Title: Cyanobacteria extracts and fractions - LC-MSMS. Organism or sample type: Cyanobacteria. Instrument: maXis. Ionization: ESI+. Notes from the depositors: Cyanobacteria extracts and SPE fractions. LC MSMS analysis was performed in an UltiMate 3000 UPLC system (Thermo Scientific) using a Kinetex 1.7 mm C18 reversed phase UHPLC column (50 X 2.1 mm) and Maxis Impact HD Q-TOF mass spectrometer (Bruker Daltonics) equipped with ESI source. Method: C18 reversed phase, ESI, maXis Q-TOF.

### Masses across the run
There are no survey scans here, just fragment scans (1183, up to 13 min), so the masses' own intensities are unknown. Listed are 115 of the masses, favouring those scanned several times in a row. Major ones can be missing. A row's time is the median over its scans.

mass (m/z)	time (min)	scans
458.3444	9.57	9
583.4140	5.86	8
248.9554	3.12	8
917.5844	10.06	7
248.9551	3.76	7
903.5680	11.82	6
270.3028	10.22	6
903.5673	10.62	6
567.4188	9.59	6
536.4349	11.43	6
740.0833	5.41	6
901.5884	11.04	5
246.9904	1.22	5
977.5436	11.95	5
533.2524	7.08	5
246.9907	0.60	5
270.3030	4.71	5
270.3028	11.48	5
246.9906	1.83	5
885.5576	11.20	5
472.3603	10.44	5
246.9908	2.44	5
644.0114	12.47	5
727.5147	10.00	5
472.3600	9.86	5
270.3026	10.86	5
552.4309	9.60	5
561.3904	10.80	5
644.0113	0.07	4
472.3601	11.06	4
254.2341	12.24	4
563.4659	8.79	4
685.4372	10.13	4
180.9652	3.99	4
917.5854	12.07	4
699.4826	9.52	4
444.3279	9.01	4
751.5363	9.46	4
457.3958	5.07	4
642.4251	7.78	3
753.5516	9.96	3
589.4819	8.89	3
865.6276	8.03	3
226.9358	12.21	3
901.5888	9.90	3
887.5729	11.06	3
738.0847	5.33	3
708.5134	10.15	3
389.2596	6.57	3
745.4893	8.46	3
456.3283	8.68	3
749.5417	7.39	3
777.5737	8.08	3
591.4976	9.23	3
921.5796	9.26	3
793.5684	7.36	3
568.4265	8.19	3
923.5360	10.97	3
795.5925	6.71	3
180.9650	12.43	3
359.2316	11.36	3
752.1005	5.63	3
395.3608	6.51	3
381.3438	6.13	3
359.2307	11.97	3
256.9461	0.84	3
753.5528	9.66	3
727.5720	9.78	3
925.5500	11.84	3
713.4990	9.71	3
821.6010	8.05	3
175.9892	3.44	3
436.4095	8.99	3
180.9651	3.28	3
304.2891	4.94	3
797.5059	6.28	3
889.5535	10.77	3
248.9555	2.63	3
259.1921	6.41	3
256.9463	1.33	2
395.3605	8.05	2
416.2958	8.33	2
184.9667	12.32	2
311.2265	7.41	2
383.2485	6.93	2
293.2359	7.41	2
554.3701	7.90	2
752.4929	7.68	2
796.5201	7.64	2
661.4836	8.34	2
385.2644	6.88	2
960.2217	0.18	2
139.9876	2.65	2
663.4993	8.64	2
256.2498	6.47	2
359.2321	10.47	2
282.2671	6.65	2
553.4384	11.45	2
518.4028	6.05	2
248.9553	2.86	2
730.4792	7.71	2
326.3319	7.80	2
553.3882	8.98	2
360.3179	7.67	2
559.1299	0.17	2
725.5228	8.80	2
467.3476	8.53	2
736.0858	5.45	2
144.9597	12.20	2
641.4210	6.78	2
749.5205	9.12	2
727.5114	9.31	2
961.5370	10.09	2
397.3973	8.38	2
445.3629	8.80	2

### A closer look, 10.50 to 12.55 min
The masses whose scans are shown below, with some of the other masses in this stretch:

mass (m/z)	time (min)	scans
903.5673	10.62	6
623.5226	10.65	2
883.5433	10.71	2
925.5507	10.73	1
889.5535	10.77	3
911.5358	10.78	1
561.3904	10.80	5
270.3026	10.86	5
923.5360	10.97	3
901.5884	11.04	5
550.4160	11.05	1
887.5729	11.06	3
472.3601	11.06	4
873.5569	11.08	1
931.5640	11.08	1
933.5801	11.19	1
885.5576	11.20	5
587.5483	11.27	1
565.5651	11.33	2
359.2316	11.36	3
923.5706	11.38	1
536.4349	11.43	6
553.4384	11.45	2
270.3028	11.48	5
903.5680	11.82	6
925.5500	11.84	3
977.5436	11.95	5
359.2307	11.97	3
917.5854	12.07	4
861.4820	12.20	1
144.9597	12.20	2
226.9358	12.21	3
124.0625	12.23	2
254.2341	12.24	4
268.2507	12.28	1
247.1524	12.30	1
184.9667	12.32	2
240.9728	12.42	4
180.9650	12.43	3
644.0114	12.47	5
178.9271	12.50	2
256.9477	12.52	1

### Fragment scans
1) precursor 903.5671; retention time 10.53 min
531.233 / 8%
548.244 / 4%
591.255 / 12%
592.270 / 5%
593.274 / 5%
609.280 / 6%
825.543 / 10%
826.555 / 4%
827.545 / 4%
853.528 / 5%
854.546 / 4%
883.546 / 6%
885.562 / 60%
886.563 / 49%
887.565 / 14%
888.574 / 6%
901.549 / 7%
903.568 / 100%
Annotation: C55H75N4O7+; most likely C55H74N4O7 as [M+H]+. No structure assigned. This scan alone may not settle the call. Estimated probability 0.78.
Peak assignments:
- 592.270 = C37H38NO6+
- 593.274 = C35H37N4O5+
- 609.280 = C38H41O7+
- 826.555 = C54H72N3O4+ (loss of CH3NO3)
- 827.545 = C53H71N4O4+ (loss of C2H4O3)
- 853.528 = C54H69N4O5+
- 885.562 = C55H73N4O6+ (loss of H2O)
- 903.568 = precursor
Chance of each structure for C55H74N4O7 [M+H]+:
- C=Cc1c(C)c2cc3nc(c4c5nc(cc6[nH]c(cc1[nH]2)c(C)c6CC)C(C)=C5C(=O)OC4(O)C(=O)OC)C(CCC(=O)OCC=C(C)CCCC(C)CCCC(C)CCCC(C)C)C3C (0.07)
- CCC1=C(C)C2=NC1=CC1=C(C)C3=C(O)C(O)(C(=O)OC)C(=C4NC(=CC5=NC(=C2)C(C(C)=O)=C5C)C(C)C4CCC(=O)OCC=C(C)CCCC(C)CCCC(C)CCCC(C)C)C3=N1 (0.04)
- other (0.89)

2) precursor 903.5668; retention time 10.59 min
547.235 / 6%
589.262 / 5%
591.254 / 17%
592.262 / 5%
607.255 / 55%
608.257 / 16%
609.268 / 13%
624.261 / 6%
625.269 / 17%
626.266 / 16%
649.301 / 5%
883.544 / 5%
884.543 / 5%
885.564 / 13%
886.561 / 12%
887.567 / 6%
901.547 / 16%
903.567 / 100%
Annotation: C55H75N4O7+; most likely C55H74N4O7 as [M+H]+. No structure assigned. This scan alone may not settle the call. Estimated probability 0.77.
Peak assignments:
- 547.235 = C33H31N4O4+
- 592.262 = C37H38NO6+
- 607.255 = C35H35N4O6+
- 609.268 = C35H37N4O6+
- 625.269 = C35H37N4O7+
- 649.301 = C38H41N4O6+
- 903.567 = precursor
Chance of each structure for C55H74N4O7 [M+H]+:
- C=Cc1c(C)c2cc3nc(c4c5nc(cc6[nH]c(cc1[nH]2)c(C)c6CC)C(C)=C5C(=O)OC4(O)C(=O)OC)C(CCC(=O)OCC=C(C)CCCC(C)CCCC(C)CCCC(C)C)C3C (0.07)
- CCC1=C(C)C2=NC1=CC1=C(C)C3=C(O)C(O)(C(=O)OC)C(=C4NC(=CC5=NC(=C2)C(C(C)=O)=C5C)C(C)C4CCC(=O)OCC=C(C)CCCC(C)CCCC(C)CCCC(C)C)C3=N1 (0.04)
- other (0.89)

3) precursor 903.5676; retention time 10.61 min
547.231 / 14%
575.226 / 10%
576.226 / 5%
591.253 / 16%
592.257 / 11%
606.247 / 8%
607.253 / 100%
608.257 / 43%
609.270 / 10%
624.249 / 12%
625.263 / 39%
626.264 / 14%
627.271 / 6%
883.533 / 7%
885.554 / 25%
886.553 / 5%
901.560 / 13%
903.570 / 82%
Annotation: C55H75N4O7+; most likely C55H74N4O7 as [M+H]+. No structure assigned. This scan alone may not settle the call. Estimated probability 0.78.
Peak assignments:
- 547.231 = C33H31N4O4+
- 575.226 = C34H31N4O5+
- 591.253 = C36H35N2O6+
- 606.247 = C37H36NO7+
- 607.253 = C35H35N4O6+
- 609.270 = C35H37N4O6+
- 625.263 = C35H37N4O7+
- 885.554 = C55H73N4O6+ (loss of H2O)
- 903.570 = precursor
Chance of each structure for C55H74N4O7 [M+H]+:
- C=Cc1c(C)c2cc3nc(c4c5nc(cc6[nH]c(cc1[nH]2)c(C)c6CC)C(C)=C5C(=O)OC4(O)C(=O)OC)C(CCC(=O)OCC=C(C)CCCC(C)CCCC(C)CCCC(C)C)C3C (0.07)
- CCC1=C(C)C2=NC1=CC1=C(C)C3=C(O)C(O)(C(=O)OC)C(=C4NC(=CC5=NC(=C2)C(C(C)=O)=C5C)C(C)C4CCC(=O)OCC=C(C)CCCC(C)CCCC(C)CCCC(C)C)C3=N1 (0.04)
- other (0.89)

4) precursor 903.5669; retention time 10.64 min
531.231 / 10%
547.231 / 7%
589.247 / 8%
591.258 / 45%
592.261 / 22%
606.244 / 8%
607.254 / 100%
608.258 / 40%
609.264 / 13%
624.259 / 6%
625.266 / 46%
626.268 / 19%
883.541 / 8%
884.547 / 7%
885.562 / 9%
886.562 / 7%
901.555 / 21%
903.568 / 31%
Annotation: C55H75N4O7+; most likely C55H74N4O7 as [M+H]+. No structure assigned. This scan alone may not settle the call. Estimated probability 0.78.
Peak assignments:
- 531.231 = C34H31N2O4+
- 547.231 = C33H31N4O4+
- 589.247 = C35H33N4O5+
- 591.258 = C35H35N4O5+
- 606.244 = C37H36NO7+
- 607.254 = C35H35N4O6+
- 625.266 = C35H37N4O7+
- 885.562 = C55H73N4O6+ (loss of H2O)
- 903.568 = precursor
Chance of each structure for C55H74N4O7 [M+H]+:
- C=Cc1c(C)c2cc3nc(c4c5nc(cc6[nH]c(cc1[nH]2)c(C)c6CC)C(C)=C5C(=O)OC4(O)C(=O)OC)C(CCC(=O)OCC=C(C)CCCC(C)CCCC(C)CCCC(C)C)C3C (0.07)
- CCC1=C(C)C2=NC1=CC1=C(C)C3=C(O)C(O)(C(=O)OC)C(=C4NC(=CC5=NC(=C2)C(C(C)=O)=C5C)C(C)C4CCC(=O)OCC=C(C)CCCC(C)CCCC(C)CCCC(C)C)C3=N1 (0.04)
- other (0.89)

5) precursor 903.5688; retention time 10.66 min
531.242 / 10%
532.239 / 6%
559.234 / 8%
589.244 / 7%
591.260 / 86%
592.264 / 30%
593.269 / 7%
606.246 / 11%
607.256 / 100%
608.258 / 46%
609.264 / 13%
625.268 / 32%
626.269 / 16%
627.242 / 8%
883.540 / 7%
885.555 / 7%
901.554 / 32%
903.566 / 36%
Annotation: C55H75N4O7+; most likely C55H74N4O7 as [M+H]+. No structure assigned. This scan alone may not settle the call. Estimated probability 0.78.
Peak assignments:
- 532.239 = C30H34N3O6+
- 559.234 = C34H31N4O4+
- 589.244 = C35H33N4O5+
- 591.260 = C35H35N4O5+
- 606.246 = C37H36NO7+
- 607.256 = C35H35N4O6+
- 625.268 = C35H37N4O7+
- 885.555 = C55H73N4O6+ (loss of H2O)
- 903.566 = precursor
Chance of each structure for C55H74N4O7 [M+H]+:
- C=Cc1c(C)c2cc3nc(c4c5nc(cc6[nH]c(cc1[nH]2)c(C)c6CC)C(C)=C5C(=O)OC4(O)C(=O)OC)C(CCC(=O)OCC=C(C)CCCC(C)CCCC(C)CCCC(C)C)C3C (0.07)
- CCC1=C(C)C2=NC1=CC1=C(C)C3=C(O)C(O)(C(=O)OC)C(=C4NC(=CC5=NC(=C2)C(C(C)=O)=C5C)C(C)C4CCC(=O)OCC=C(C)CCCC(C)CCCC(C)CCCC(C)C)C3=N1 (0.04)
- other (0.89)

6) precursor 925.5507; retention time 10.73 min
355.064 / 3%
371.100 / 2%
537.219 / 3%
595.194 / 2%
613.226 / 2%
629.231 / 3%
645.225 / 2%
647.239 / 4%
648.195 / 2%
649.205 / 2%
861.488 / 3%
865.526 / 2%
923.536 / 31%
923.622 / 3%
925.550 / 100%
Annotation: Best ion formula, uncertain: C55H74N4NaO7+. This ion alone may not settle the call.

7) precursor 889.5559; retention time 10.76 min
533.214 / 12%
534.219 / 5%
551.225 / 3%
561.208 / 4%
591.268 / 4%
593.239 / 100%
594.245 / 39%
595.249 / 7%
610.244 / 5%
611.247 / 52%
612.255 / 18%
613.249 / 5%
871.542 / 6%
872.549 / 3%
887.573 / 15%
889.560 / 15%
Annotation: Best ion formula, uncertain: C54H73N4O7+. This ion alone may not settle the call. Estimated probability 0.72.
Peak assignments:
- 533.214 = C32H29N4O4+
- 561.208 = C33H29N4O5+
- 593.239 = C34H33N4O6+
- 611.247 = C34H35N4O7+
- 871.542 = C54H71N4O6+ (loss of H2O)

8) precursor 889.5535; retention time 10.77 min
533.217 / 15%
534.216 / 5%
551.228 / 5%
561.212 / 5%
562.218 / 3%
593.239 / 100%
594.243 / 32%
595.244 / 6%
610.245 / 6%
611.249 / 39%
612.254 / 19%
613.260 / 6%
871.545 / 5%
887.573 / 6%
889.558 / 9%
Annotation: C54H73N4O7+; most likely C54H72N4O7 as [M+H]+. No structure assigned. This ion alone may not settle the call. Estimated probability 0.71.
Peak assignments:
- 533.217 = C32H29N4O4+
- 551.228 = C32H31N4O5+
- 561.212 = C33H29N4O5+
- 593.239 = C34H33N4O6+
- 611.249 = C34H35N4O7+
- 871.545 = C54H71N4O6+ (loss of H2O)

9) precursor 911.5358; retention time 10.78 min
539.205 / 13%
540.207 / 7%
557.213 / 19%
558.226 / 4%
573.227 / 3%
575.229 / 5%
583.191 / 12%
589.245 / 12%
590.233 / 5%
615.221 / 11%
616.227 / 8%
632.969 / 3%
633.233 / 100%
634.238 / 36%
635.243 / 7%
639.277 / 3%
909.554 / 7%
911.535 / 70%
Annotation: Elutes with scan 8, and the two masses fit one molecule, C54H72N4O7, as [M+H]+ there and [M+Na]+ here. So this ion is probably C54H72N4NaO7+.
Peak assignments:
- 583.191 = C33H28N4NaO5+
- 590.233 = C35H32N3O6+
- 615.221 = C34H32N4NaO6+
- 911.535 = precursor

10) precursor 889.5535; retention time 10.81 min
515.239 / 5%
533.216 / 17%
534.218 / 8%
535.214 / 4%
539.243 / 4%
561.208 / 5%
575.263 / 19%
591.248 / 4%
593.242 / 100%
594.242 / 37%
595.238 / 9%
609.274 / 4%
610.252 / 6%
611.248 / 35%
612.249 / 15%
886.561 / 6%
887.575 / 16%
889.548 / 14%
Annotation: C54H73N4O7+; most likely C54H72N4O7 as [M+H]+. No structure assigned. This ion alone may not settle the call. Estimated probability 0.71.
Peak assignments:
- 533.216 = C32H29N4O4+
- 539.243 = C34H35O6+
- 561.208 = C33H29N4O5+
- 575.263 = C35H35N4O4+
- 591.248 = C36H35N2O6+
- 593.242 = C34H33N4O6+
- 594.242 = C36H36NO7+
- 595.238 = C35H35N2O7+
- 609.274 = C35H37N4O6+
- 610.252 = C35H36N3O7+
- 611.248 = C34H35N4O7+
- 889.548 = precursor

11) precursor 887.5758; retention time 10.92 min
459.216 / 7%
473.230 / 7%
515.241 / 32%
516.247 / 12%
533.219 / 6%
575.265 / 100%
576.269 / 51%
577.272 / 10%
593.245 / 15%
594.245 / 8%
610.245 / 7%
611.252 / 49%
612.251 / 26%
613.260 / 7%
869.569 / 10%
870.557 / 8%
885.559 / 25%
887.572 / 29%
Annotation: Best ion formula, uncertain: C55H75N4O6+. The call may need more than this one scan. Estimated probability 0.60.
Peak assignments:
- 533.219 = C32H29N4O4+
- 575.265 = C35H35N4O4+
- 576.269 = C37H38NO5+
- 593.245 = C34H33N4O6+
- 887.572 = precursor

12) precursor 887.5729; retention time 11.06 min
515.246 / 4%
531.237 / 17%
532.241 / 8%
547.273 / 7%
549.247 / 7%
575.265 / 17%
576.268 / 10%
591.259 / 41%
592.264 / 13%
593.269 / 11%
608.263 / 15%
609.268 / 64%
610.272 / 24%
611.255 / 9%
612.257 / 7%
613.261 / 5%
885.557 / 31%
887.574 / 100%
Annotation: Best ion formula, uncertain: C55H75N4O6+. The call may need more than this one scan. Estimated probability 0.59.
Peak assignments:
- 531.237 = C33H31N4O3+
- 547.273 = C34H35N4O3+
- 549.247 = C33H33N4O4+
- 575.265 = C35H35N4O4+
- 576.268 = C37H38NO5+
- 591.259 = C35H35N4O5+
- 609.268 = C35H37N4O6+
- 887.574 = precursor

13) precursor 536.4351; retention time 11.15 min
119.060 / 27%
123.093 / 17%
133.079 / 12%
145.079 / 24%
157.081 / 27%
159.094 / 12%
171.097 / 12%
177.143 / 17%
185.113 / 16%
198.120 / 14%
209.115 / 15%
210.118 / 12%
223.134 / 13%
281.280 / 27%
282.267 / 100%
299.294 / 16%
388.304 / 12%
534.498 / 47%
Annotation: Small ions: 123.093 C7H11N2+.

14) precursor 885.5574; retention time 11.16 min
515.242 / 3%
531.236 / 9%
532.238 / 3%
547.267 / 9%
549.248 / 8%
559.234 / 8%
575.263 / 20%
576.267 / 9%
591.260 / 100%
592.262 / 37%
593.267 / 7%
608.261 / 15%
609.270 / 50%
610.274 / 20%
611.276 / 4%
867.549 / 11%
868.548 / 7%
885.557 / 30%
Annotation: Best ion formula, uncertain: C55H73N4O6+. The call may need more than this one scan. Estimated probability 0.68.
Peak assignments:
- 531.236 = C33H31N4O3+
- 547.267 = C34H35N4O3+
- 549.248 = C33H33N4O4+
- 559.234 = C34H31N4O4+
- 575.263 = C35H35N4O4+
- 591.260 = C35H35N4O5+
- 609.270 = C35H37N4O6+
- 867.549 = C55H71N4O5+ (loss of H2O)
- 885.557 = precursor

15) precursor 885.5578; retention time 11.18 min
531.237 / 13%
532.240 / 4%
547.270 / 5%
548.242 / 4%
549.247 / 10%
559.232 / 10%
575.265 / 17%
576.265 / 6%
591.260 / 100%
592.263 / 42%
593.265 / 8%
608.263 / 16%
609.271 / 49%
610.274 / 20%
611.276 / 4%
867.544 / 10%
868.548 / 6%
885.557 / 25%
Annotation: Best ion formula, uncertain: C55H73N4O6+. The call may need more than this one scan. Estimated probability 0.64.
Peak assignments:
- 531.237 = C33H31N4O3+
- 547.270 = C34H35N4O3+
- 548.242 = C35H34NO5+
- 549.247 = C33H33N4O4+
- 559.232 = C34H31N4O4+
- 575.265 = C35H35N4O4+
- 591.260 = C35H35N4O5+
- 609.271 = C35H37N4O6+
- 867.544 = C55H71N4O5+ (loss of H2O)
- 885.557 = precursor

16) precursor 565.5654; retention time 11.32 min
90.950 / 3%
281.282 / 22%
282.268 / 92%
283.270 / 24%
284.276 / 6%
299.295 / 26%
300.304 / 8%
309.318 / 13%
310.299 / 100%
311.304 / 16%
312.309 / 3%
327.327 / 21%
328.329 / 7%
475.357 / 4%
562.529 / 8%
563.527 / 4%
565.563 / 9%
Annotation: Candidate ion formulas, none certain: C36H73N2O2+, score 0.15.

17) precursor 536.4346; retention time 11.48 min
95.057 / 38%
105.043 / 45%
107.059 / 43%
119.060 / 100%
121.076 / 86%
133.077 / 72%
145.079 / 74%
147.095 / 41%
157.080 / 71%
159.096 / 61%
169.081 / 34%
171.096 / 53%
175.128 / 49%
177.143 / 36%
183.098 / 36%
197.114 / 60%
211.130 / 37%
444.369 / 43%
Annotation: No confident match or formula.

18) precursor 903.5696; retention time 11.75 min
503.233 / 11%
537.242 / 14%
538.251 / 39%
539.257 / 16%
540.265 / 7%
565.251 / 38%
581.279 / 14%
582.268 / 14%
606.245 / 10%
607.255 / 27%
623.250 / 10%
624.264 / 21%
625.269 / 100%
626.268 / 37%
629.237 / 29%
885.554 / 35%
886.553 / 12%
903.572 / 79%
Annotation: [M+H]+ of C55H74N4O7; a weak lead is C=Cc1c(C)c2cc3nc(c4c5nc(cc6[nH]c(cc1[nH]2)c(C)c6CC)C(C)=C5C(=O)OC4(O)C(=O)OC)C(CCC(=O)OCC=C(C)CCCC(C)CCCC(C)CCCC(C)C)C3C or something close to it. This ion alone may not settle the call. Estimated probability 0.65.
Peak assignments:
- 537.242 = C33H33N2O5+
- 538.251 = C29H36N3O7+
- 581.279 = C34H37N4O5+
- 606.245 = C37H36NO7+
- 607.255 = C35H35N4O6+
- 623.250 = C35H35N4O7+
- 624.264 = C36H38N3O7+
- 625.269 = C35H37N4O7+
- 885.554 = C55H73N4O6+ (loss of H2O)
- 903.572 = precursor

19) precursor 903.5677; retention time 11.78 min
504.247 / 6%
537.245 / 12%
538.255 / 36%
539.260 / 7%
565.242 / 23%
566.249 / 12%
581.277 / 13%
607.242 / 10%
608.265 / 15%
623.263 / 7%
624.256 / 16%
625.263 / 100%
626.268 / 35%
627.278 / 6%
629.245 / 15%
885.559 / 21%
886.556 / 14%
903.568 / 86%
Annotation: [M+H]+ of C55H74N4O7; a weak lead is C=Cc1c(C)c2cc3nc(c4c5nc(cc6[nH]c(cc1[nH]2)c(C)c6CC)C(C)=C5C(=O)OC4(O)C(=O)OC)C(CCC(=O)OCC=C(C)CCCC(C)CCCC(C)CCCC(C)C)C3C or something close to it. This ion alone may not settle the call. Estimated probability 0.65.
Peak assignments:
- 504.247 = C29H34N3O5+
- 537.245 = C32H33N4O4+
- 565.242 = C33H33N4O5+
- 566.249 = C35H36NO6+
- 581.277 = C34H37N4O5+
- 607.242 = C36H35N2O7+
- 608.265 = C37H38NO7+
- 625.263 = C35H37N4O7+
- 627.278 = C35H39N4O7+
- 885.559 = C55H73N4O6+ (loss of H2O)

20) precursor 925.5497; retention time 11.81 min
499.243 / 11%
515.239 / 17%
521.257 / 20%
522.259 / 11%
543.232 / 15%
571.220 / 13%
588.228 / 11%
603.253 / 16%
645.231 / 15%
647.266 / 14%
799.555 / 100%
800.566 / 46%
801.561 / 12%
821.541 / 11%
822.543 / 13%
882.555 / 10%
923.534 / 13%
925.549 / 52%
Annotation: Elutes with scan 18, and the two masses fit one molecule, C55H74N4O7, as [M+H]+ there and [M+Na]+ here. [M+Na]+ of C55H74N4O7; a weak lead is C=Cc1c(C)c2cc3nc(c4c5nc(cc6[nH]c(cc1[nH]2)c(C)c6CC)C(C)=C5C(=O)OC4(O)C(=O)OC)C(CCC(=O)OCC=C(C)CCCC(C)CCCC(C)CCCC(C)C)C3C or something close to it. Estimated probability 0.68.
Peak assignments:
- 645.231 = C35H34N4NaO7+
- 647.266 = C37H40N2NaO7+
- 925.549 = precursor

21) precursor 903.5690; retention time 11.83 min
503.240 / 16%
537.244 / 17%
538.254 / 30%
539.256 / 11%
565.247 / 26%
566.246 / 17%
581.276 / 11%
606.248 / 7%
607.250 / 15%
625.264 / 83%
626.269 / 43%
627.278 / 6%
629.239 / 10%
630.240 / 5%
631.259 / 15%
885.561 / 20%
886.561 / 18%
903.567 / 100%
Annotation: [M+H]+ of C55H74N4O7; a weak lead is C=Cc1c(C)c2cc3nc(c4c5nc(cc6[nH]c(cc1[nH]2)c(C)c6CC)C(C)=C5C(=O)OC4(O)C(=O)OC)C(CCC(=O)OCC=C(C)CCCC(C)CCCC(C)CCCC(C)C)C3C or something close to it. This ion alone may not settle the call. Estimated probability 0.65.
Peak assignments:
- 537.244 = C32H33N4O4+
- 565.247 = C33H33N4O5+
- 581.276 = C34H37N4O5+
- 606.248 = C37H36NO7+
- 625.264 = C35H37N4O7+
- 627.278 = C35H39N4O7+
- 885.561 = C55H73N4O6+ (loss of H2O)
- 903.567 = precursor

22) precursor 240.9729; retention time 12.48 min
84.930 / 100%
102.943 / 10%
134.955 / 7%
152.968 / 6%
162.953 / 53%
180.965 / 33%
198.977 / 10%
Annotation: Likely inorganic or metal-containing ion. Estimated probability 0.80.

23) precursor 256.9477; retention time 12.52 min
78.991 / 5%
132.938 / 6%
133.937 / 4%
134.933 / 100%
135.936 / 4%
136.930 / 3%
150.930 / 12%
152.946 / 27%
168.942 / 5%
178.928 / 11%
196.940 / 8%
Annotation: Likely inorganic or metal-containing ion. Estimated probability 0.80.

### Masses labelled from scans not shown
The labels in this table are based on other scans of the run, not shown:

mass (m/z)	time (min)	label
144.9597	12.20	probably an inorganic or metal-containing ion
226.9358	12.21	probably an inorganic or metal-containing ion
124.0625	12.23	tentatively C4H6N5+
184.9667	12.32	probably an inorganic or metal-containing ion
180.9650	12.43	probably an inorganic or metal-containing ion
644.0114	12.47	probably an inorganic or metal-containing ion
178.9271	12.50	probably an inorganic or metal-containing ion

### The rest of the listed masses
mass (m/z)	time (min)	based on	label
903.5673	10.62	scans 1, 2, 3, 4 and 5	probably C55H74N4O7 [M+H]+
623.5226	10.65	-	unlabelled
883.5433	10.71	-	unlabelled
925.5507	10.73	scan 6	tentatively C55H74N4NaO7+
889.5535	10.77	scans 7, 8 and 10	probably C54H72N4O7 [M+H]+
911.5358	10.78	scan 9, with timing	probably [M+Na]+ of the molecule that gives 889.5535 (C54H72N4O7)
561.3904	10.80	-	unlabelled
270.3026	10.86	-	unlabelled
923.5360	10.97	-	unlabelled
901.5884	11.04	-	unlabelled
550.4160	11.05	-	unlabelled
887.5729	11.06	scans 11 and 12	tentatively C55H75N4O6+
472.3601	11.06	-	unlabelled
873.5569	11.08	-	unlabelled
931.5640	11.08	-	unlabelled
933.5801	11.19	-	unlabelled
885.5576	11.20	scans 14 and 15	tentatively C55H73N4O6+
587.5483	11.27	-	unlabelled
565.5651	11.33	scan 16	unlabelled
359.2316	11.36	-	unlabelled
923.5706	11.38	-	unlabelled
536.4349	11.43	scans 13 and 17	unlabelled
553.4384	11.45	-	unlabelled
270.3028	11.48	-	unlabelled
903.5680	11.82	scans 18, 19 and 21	tentatively C=Cc1c(C)c2cc3nc(c4c5nc(cc6[nH]c(cc1[nH]2)c(C)c6CC)C(C)=C5C(=O)OC4(O)C(=O)OC)C(CCC(=O)OCC=C(C)CCCC(C)CCCC(C)CCCC(C)C)C3C or an isomer, C55H74N4O7 [M+H]+
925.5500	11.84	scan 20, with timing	probably [M+Na]+ of the molecule that gives 903.5680 (C55H74N4O7)
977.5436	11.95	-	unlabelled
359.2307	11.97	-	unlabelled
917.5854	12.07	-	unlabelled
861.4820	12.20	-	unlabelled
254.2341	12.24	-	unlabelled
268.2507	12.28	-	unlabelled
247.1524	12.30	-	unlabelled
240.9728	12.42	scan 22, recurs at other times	probably an inorganic or metal-containing ion (perhaps background, or a peak's tail)
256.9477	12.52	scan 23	probably an inorganic or metal-containing ion

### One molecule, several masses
- At 10.77 min, 2 masses probably come from one molecule, C54H72N4O7: 889.5535 [M+H]+ and 911.5358 [M+Na]+.
- At 11.82 min, 2 masses probably come from one molecule, tentatively C=Cc1c(C)c2cc3nc(c4c5nc(cc6[nH]c(cc1[nH]2)c(C)c6CC)C(C)=C5C(=O)OC4(O)C(=O)OC)C(CCC(=O)OCC=C(C)CCCC(C)CCCC(C)CCCC(C)C)C3C or an isomer (C55H74N4O7): 903.5680 [M+H]+ and 925.5500 [M+Na]+.